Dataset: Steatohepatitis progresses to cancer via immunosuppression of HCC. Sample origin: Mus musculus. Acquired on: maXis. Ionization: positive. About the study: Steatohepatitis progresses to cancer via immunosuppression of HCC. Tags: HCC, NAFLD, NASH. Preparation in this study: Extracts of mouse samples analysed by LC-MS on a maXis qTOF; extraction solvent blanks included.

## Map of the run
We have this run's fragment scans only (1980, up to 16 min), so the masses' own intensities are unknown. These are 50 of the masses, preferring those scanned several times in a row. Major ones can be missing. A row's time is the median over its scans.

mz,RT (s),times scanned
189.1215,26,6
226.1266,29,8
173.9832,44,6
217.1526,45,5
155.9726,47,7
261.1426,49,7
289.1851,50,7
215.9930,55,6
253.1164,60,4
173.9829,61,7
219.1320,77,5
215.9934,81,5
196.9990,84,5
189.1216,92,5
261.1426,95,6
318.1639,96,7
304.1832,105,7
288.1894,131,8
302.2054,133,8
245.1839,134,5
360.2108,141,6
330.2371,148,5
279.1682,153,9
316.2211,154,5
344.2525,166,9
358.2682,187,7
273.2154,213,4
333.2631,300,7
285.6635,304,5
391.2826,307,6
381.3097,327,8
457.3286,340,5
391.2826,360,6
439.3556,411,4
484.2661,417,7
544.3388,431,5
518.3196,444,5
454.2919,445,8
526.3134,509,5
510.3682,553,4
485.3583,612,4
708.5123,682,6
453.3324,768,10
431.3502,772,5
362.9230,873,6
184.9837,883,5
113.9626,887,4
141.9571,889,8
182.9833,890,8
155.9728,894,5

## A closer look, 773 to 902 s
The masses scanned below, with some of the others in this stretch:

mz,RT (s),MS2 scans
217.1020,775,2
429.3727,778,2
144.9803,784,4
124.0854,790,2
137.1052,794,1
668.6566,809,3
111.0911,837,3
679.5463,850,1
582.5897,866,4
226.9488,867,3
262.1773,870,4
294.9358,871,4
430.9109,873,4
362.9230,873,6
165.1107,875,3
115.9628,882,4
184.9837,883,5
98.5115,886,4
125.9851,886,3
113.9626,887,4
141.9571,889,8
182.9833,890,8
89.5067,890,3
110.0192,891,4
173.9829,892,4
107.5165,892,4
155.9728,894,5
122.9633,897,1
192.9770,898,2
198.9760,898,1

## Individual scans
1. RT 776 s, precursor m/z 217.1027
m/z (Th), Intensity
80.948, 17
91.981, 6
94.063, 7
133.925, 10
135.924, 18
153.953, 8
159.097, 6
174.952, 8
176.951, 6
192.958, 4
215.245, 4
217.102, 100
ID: Likely inorganic or metal-containing ion. This scan alone may not settle the call. Confidence 0.78.

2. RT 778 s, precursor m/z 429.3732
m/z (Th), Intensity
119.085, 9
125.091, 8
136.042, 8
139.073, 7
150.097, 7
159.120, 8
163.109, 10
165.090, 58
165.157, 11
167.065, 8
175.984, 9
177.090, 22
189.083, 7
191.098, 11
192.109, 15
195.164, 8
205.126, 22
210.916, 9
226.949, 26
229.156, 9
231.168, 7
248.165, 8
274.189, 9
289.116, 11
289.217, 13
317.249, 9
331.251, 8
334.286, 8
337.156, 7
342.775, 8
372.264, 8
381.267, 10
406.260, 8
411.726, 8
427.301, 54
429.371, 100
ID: Composition C29H49O2+; not identified further. This scan alone may not settle the call.

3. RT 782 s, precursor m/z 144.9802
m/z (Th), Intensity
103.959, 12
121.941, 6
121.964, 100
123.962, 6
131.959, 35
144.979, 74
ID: Likely inorganic or metal-containing ion. Confidence 0.80.

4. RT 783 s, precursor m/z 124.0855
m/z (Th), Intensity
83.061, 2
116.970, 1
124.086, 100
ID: Composition C6H10N3+; not identified further. This scan alone may not settle the call. Confidence 0.98.
Assigned peaks: 124.086 = C6H10N3+ (precursor); 83.061 = C4H7N2+

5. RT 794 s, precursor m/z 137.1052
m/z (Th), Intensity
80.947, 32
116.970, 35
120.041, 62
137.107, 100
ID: Best ion formula, uncertain: C8H13N2+. This scan alone may not settle the call.

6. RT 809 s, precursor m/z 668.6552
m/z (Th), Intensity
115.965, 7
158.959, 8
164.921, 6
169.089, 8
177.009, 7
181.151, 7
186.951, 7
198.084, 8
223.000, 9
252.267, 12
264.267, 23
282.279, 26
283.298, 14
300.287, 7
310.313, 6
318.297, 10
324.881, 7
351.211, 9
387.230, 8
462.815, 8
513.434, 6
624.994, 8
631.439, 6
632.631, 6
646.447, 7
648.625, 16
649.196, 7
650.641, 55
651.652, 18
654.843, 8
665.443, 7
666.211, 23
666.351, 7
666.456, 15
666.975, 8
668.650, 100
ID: A weak lead: Cer 42:0;O3, C42H85NO4, [M+H]+.

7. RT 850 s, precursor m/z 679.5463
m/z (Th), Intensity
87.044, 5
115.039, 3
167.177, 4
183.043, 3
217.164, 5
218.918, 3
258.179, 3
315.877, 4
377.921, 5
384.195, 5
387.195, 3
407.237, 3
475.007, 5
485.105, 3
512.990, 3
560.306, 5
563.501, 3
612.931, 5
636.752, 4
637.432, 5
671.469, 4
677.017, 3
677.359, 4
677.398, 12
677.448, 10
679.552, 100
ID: Fragments with one fitting formula: 167.177 C12H23+, 87.044 C4H7O2+.

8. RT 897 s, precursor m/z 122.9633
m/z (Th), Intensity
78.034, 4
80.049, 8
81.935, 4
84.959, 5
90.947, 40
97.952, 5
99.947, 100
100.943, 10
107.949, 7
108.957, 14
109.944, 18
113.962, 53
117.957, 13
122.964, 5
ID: Reads as iron adduct ion (FeC3H3N2+). Confidence 0.94.

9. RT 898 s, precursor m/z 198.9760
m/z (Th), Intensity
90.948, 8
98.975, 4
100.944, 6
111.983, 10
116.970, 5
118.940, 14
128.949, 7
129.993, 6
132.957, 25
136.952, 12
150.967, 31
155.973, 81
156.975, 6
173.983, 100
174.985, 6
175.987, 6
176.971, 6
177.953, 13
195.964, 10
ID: Likely inorganic or metal-containing ion. This scan alone may not settle the call. Confidence 0.77.

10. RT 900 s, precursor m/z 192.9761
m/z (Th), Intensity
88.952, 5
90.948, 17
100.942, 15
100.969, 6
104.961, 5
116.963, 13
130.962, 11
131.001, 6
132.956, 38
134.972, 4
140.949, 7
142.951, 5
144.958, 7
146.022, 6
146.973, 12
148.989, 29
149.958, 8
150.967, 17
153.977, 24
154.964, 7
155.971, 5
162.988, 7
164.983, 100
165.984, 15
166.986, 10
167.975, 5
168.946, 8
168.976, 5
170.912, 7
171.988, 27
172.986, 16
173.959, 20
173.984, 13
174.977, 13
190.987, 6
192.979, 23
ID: Losses from the precursor: CO to 164.983, C2H4O2 to 132.956.

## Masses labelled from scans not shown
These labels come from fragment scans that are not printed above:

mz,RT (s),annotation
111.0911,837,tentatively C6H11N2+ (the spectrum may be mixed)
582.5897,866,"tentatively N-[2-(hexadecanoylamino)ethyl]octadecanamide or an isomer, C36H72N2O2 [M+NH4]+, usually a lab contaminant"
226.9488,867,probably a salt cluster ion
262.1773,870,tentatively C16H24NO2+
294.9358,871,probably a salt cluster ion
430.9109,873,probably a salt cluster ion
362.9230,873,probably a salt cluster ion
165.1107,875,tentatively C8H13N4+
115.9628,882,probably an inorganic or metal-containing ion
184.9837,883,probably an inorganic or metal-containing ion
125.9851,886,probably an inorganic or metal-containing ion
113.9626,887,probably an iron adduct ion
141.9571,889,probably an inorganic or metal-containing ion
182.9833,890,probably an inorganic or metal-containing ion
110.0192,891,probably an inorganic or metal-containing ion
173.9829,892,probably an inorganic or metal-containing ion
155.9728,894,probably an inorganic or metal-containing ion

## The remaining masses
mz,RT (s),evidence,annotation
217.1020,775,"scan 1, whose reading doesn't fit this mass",not assigned
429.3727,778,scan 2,probably C29H49O2+
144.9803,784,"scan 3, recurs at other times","probably an inorganic or metal-containing ion (perhaps background, or a peak's tail)"
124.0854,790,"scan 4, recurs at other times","probably C6H10N3+ (perhaps background, or a peak's tail)"
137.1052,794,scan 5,tentatively C8H13N2+
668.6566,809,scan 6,"tentatively Cer 42:0;O3, C42H85NO4 [M+H]+"
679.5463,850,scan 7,not assigned
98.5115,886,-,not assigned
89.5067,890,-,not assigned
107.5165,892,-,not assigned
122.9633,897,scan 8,probably an iron adduct ion
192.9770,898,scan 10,not assigned
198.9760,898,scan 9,probably an inorganic or metal-containing ion